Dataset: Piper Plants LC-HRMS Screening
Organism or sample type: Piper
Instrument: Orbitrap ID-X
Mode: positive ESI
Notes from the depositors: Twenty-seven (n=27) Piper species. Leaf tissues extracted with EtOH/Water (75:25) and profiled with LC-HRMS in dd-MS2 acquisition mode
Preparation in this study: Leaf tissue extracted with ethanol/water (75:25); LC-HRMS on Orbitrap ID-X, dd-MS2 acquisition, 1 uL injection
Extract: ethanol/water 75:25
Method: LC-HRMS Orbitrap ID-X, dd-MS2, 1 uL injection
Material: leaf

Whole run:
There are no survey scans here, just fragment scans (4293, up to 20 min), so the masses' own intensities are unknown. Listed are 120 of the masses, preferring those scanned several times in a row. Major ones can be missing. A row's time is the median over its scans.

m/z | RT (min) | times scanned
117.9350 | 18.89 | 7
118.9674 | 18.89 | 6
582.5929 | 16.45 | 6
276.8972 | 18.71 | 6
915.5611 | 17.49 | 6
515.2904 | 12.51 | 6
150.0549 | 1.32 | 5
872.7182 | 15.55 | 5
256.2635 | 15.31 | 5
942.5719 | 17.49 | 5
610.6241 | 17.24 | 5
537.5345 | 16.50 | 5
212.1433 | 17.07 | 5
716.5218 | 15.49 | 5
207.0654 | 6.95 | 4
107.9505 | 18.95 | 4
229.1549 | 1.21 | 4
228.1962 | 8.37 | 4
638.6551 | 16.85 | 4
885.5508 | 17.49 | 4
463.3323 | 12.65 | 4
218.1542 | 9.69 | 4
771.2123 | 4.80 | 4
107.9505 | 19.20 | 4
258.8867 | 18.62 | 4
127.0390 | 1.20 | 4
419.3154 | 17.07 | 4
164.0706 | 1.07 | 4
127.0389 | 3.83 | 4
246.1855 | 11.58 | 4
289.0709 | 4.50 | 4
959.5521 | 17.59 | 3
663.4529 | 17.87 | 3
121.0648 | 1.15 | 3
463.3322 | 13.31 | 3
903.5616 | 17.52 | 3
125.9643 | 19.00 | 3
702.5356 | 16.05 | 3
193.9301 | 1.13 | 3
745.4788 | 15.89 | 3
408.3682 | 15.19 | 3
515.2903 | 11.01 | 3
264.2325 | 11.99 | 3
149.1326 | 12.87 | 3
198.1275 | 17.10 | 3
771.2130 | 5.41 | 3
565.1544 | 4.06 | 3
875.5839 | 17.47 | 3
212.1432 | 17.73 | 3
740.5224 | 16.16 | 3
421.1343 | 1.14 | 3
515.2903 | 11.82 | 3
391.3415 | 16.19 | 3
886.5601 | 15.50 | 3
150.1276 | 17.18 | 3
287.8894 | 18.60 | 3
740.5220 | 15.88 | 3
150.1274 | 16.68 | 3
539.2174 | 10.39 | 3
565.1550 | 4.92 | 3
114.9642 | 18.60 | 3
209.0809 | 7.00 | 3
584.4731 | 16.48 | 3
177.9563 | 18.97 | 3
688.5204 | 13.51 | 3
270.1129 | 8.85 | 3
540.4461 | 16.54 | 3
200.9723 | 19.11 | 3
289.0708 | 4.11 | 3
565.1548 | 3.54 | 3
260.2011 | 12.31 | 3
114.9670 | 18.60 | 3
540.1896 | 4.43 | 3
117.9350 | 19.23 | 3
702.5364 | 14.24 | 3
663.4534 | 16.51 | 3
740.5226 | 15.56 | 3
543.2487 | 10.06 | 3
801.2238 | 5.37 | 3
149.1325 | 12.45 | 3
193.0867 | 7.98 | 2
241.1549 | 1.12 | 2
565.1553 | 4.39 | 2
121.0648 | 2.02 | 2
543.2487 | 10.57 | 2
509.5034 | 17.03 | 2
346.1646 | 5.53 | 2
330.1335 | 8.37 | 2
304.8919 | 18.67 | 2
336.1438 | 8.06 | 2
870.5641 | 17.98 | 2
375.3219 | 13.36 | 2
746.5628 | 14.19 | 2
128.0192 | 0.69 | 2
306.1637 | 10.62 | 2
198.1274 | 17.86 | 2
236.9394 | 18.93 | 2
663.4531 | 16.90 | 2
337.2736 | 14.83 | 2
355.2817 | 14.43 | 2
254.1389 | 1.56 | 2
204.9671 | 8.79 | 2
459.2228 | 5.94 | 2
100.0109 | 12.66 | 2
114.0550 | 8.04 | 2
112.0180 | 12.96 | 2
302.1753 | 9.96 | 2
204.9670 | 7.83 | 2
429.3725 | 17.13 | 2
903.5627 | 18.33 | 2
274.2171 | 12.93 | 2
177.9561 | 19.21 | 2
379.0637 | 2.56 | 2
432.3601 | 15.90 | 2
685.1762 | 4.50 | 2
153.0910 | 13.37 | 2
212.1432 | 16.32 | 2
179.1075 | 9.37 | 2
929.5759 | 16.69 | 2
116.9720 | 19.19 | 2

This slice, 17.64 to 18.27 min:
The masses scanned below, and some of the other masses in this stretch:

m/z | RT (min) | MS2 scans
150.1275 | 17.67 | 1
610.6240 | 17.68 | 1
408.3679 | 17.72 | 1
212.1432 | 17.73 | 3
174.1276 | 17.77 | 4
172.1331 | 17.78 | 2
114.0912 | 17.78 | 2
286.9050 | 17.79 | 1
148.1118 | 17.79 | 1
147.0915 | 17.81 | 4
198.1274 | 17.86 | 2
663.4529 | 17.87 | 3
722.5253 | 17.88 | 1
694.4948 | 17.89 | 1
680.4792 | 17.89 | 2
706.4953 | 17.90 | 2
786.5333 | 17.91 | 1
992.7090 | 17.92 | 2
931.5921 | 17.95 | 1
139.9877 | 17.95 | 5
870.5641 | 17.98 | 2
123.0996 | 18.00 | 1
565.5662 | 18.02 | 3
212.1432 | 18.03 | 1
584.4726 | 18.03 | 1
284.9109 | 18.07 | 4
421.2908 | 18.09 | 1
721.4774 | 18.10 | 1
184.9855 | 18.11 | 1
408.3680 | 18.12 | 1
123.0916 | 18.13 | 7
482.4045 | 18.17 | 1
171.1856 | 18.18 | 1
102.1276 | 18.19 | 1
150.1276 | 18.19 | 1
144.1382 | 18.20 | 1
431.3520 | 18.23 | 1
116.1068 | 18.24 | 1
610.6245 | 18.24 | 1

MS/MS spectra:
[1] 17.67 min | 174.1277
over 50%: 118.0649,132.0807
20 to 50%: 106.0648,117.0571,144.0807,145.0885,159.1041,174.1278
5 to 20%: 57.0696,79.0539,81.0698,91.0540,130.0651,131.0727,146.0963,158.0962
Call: Putatively 2,2,4-Trimethyl-1,2-dihydroquinoline (C12H15N, [M+H]+): CC1=CC(C)(C)Nc2ccccc21. Belongs to Organoheterocyclic compounds / Quinolines and derivatives.
Fragment ions: 174.1278 C12H16N+ precursor; 159.1041 C11H13N+•; 158.0962 C11H12N+ (CH4 lost); 146.0963 C10H12N+ (C2H4 lost); 145.0885 C10H11N+•; 144.0807 C10H10N+ (C2H6 lost); 132.0807 C9H10N+ (C3H6 lost); 131.0727 C9H9N+•; 130.0651 C9H8N+ (C3H8 lost); 118.0649 C8H8N+ (C4H8 lost); 117.0571 C8H7N+•; 106.0648 C7H8N+ (C5H8 lost); 91.0540 C7H7+ (C5H9N lost); 79.0539 C6H7+ (C6H9N lost); 57.0696 C4H9+ (C8H7N lost)

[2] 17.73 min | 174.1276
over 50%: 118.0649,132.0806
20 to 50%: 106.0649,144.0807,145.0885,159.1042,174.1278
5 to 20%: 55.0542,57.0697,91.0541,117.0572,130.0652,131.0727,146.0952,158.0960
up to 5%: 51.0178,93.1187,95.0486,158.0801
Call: Level 2: 2,2,4-Trimethyl-1,2-dihydroquinoline | C12H15N | [M+H]+ | CC1=CC(C)(C)Nc2ccccc21. Compound class: Quinolines and derivatives.
Fragment ions: 174.1278 C12H16N+ precursor; 159.1042 C11H13N+•; 158.0960 C11H12N+ (CH4 lost); 145.0885 C10H11N+•; 144.0807 C10H10N+ (C2H6 lost); 132.0806 C9H10N+ (C3H6 lost); 131.0727 C9H9N+•; 130.0652 C9H8N+ (C3H8 lost); 118.0649 C8H8N+ (C4H8 lost); 117.0572 C8H7N+•; 106.0649 C7H8N+ (C5H8 lost); 91.0541 C7H7+ (C5H9N lost); 57.0697 C4H9+ (C8H7N lost)

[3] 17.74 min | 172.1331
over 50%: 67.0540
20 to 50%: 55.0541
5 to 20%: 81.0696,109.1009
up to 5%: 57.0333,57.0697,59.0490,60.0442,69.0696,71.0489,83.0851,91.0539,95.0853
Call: Composition C9H18NO2+; not identified further.
Fragment ions: 109.1009 C8H13+ (CH5NO2 lost); 95.0853 C7H11+ (C2H7NO2 lost); 81.0696 C6H9+ (C3H9NO2 lost); 67.0540 C5H7+ (C4H11NO2 lost); 60.0442 C2H6NO+ (C7H12O lost); 59.0490 C3H7O+ (C6H11NO lost); 57.0697 C4H9+ (C5H9NO2 lost); 57.0333 C3H5O+ (C6H13NO lost); 55.0541 C4H7+ (C5H11NO2 lost)

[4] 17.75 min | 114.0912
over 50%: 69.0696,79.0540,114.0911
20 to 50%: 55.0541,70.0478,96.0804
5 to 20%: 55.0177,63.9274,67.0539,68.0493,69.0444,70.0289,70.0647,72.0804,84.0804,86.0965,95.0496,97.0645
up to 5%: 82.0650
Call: Composition C6H12NO+; not identified further.
Fragment ions: 114.0911 C6H12NO+ precursor; 97.0645 C6H9O+ (NH3 lost); 96.0804 C6H10N+ (H2O lost); 86.0965 C5H12N+ (CO lost); 84.0804 C5H10N+ (CH2O lost); 82.0650 C5H8N+ (CH4O lost); 79.0540 C6H7+ (H2O + NH3 lost); 72.0804 C4H10N+ (C2H2O lost); 70.0647 C4H8N+ (C2H4O lost); 70.0289 C3H4NO+ (C3H8 lost); 69.0696 C5H9+ (CH3NO lost); 68.0493 C4H6N+ (C2H6O lost); 67.0539 C5H7+ (CH5NO lost); 55.0541 C4H7+ (C2H5NO lost); 55.0177 C3H3O+ (C3H9N lost)

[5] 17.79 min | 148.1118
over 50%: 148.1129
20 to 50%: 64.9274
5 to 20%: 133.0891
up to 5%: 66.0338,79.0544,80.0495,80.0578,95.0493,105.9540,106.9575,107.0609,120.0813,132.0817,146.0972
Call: Ion formula probably C10H14N+. The call may need more than this one scan.

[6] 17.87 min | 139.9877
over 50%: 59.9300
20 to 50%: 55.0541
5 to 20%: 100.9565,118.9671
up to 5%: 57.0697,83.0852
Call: Reads as inorganic or metal-containing ion. This scan alone may not settle the call.

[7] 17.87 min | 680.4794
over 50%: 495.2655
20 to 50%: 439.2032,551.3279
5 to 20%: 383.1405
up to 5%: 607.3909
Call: Tentatively Tris(2,4-di-tert-butylphenyl)phosphate, CC(C)(C)c1ccc(OP(=O)(Oc2ccc(C(C)(C)C)cc2C(C)(C)C)Oc2ccc(C(C)(C)C)cc2C(C)(C)C)c(C(C)(C)C)c1 or a related isomer (C42H63O4P, [M+NH4]+).
Fragment ions: 607.3909 C38H56O4P+ (C4H11N lost); 551.3279 C34H48O4P+ (C8H19N lost); 495.2655 C30H40O4P+ (C12H27N lost); 439.2032 C26H32O4P+; 383.1405 C22H24O4P+
Chance of each structure for C42H63O4P [M+NH4]+: Tris(2,4-di-tert-butylphenyl)phosphate, CC(C)(C)c1ccc(OP(=O)(Oc2ccc(C(C)(C)C)cc2C(C)(C)C)Oc2ccc(C(C)(C)C)cc2C(C)(C)C)c(C(C)(C)C)c1 (46%); tris(3,5-ditert-butylphenyl) phosphate, CC(C)(C)c1cc(OP(=O)(Oc2cc(C(C)(C)C)cc(C(C)(C)C)c2)Oc2cc(C(C)(C)C)cc(C(C)(C)C)c2)cc(C(C)(C)C)c1 (3%); other (51%)

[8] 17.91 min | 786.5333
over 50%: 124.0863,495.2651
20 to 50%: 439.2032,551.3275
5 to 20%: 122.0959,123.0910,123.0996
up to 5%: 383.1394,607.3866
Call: Fragments with one fitting formula: 124.0863 C6H10N3+, 123.0910 C7H11N2+, 122.0959 C8H12N+. No formula scored well. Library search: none.

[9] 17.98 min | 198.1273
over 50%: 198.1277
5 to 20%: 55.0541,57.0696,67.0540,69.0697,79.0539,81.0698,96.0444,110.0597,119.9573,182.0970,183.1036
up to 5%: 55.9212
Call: Ion formula probably C14H16N+.
Fragment ions: 198.1277 C14H16N+ precursor; 183.1036 C13H13N+•; 182.0970 C13H12N+ (CH4 lost); 81.0698 C6H9+ (C8H7N lost); 79.0539 C6H7+ (C8H9N lost); 69.0697 C5H9+ (C9H7N lost); 67.0540 C5H7+ (C9H9N lost); 57.0696 C4H9+ (C10H7N lost); 55.0541 C4H7+ (C10H9N lost)

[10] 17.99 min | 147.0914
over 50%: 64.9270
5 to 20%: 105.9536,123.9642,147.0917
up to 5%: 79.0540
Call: Ion formula probably C9H11N2+. The call may need more than this one scan. Some main peaks are unassigned, so the spectrum may be mixed.

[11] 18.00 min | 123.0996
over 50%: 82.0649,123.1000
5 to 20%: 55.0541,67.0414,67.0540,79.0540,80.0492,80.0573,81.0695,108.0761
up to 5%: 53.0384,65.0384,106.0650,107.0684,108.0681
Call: No formula scored well. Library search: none.

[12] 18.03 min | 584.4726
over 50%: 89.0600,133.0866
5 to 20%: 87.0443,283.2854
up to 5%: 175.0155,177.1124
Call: Tentatively CCCCCCCCCCCCCCOCCOCCOCCOCCOCCOCCOCCOCCO or a related isomer (C30H62O9, [M+NH4]+).
Fragment ions: 177.1124 C8H17O4+; 133.0866 C6H13O3+; 89.0600 C4H9O2+; 87.0443 C4H7O2+

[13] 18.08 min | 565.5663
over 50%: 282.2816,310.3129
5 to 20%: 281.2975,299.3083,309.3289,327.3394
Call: Ion formula probably C36H73N2O2+. Another ion of the same compound would help confirm this.

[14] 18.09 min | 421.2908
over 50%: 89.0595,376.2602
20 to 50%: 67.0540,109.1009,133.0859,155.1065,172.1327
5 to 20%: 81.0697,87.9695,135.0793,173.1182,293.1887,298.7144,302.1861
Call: Fragments with one fitting formula: 172.1327 C9H18NO2+, 155.1065 C9H15O2+, 133.0859 C6H13O3+, 109.1009 C8H13+, 89.0595 C4H9O2+, 81.0697 C6H9+, 67.0540 C5H7+. No formula scored well. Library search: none.

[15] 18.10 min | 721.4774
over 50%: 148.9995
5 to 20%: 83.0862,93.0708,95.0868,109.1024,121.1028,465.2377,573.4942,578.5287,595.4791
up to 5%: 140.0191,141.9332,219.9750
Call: Ion formula probably C39H71NaO8P+. Another ion of the same compound would help confirm this.
Fragment ions: 465.2377 C23H39NaO6P+; 83.0862 C6H11+

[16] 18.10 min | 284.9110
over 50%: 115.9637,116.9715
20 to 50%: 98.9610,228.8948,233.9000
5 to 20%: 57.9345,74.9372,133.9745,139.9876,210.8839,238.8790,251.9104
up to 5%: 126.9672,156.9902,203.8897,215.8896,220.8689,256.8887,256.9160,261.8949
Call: Reads as inorganic or metal-containing ion.

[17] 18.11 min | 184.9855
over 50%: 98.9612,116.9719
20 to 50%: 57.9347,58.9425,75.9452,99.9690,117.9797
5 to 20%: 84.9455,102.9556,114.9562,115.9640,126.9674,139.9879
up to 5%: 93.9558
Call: Reads as inorganic or metal-containing ion.

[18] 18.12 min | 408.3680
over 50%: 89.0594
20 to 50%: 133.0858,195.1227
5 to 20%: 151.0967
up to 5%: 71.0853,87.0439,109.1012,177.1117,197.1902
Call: Tentatively 2-[2-[2-(2-tetradecoxyethoxy)ethoxy]ethoxy]ethanol, CCCCCCCCCCCCCCOCCOCCOCCOCCO or a related isomer (C22H46O5, [M+NH4]+).
Fragment ions: 197.1902 C13H25O+; 195.1227 C8H19O5+; 151.0967 C6H15O4+; 87.0439 C4H7O2+

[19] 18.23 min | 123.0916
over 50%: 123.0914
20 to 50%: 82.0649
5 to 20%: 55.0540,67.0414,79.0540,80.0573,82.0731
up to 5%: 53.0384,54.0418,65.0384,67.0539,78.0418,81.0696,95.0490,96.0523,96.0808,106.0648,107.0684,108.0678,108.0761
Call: Fragments with one fitting formula: 82.0649 C5H8N+, 81.0696 C6H9+, 79.0540 C6H7+, 67.0539 C5H7+, 65.0384 C5H5+, 55.0540 C4H7+, 53.0384 C4H5+. No formula scored well. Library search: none.

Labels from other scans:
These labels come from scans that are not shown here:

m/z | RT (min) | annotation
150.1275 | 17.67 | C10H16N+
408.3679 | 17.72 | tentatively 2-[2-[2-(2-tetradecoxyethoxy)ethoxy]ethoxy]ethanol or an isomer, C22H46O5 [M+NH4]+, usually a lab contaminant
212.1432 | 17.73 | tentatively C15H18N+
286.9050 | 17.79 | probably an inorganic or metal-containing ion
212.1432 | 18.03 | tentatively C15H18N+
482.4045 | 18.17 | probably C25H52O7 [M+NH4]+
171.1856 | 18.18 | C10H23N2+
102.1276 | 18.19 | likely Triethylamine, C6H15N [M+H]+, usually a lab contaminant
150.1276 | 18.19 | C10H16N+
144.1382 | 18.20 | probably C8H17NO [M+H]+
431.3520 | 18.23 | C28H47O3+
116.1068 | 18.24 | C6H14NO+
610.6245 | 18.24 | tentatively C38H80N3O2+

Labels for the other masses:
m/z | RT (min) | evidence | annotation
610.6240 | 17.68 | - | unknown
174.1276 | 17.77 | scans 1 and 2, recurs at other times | putatively 2,2,4-Trimethyl-1,2-dihydroquinoline, C12H15N [M+H]+, usually a lab contaminant (perhaps background, or a peak's tail)
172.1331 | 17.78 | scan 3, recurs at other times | C9H18NO2+ (perhaps background, or a peak's tail)
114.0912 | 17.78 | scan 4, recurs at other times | C6H12NO+ (perhaps background, or a peak's tail)
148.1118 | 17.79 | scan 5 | tentatively C10H14N+
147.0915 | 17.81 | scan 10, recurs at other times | tentatively C9H11N2+ (the spectrum may be mixed) (perhaps background, or a peak's tail)
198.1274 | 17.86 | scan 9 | tentatively C14H16N+
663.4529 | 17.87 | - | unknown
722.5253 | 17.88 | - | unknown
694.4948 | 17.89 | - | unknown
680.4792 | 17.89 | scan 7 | tentatively Tris(2,4-di-tert-butylphenyl)phosphate or an isomer, C42H63O4P [M+NH4]+, usually a lab contaminant
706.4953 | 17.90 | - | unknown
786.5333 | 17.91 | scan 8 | unknown
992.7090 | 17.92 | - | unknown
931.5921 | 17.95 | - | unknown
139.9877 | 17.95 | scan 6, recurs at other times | probably an inorganic or metal-containing ion (perhaps background, or a peak's tail)
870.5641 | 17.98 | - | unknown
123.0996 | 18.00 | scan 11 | unknown
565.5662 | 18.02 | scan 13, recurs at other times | tentatively C36H73N2O2+ (perhaps background, or a peak's tail)
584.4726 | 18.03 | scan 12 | tentatively CCCCCCCCCCCCCCOCCOCCOCCOCCOCCOCCOCCOCCO or an isomer, C30H62O9 [M+NH4]+, usually a lab contaminant
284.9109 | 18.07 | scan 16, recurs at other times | probably an inorganic or metal-containing ion (perhaps background, or a peak's tail)
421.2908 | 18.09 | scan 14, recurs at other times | unknown (perhaps background, or a peak's tail)
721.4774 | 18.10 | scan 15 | tentatively C39H71NaO8P+
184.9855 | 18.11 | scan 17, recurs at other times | probably an inorganic or metal-containing ion (perhaps background, or a peak's tail)
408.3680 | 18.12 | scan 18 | tentatively 2-[2-[2-(2-tetradecoxyethoxy)ethoxy]ethoxy]ethanol or an isomer, C22H46O5 [M+NH4]+, usually a lab contaminant
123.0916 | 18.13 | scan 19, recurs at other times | unknown (perhaps background, or a peak's tail)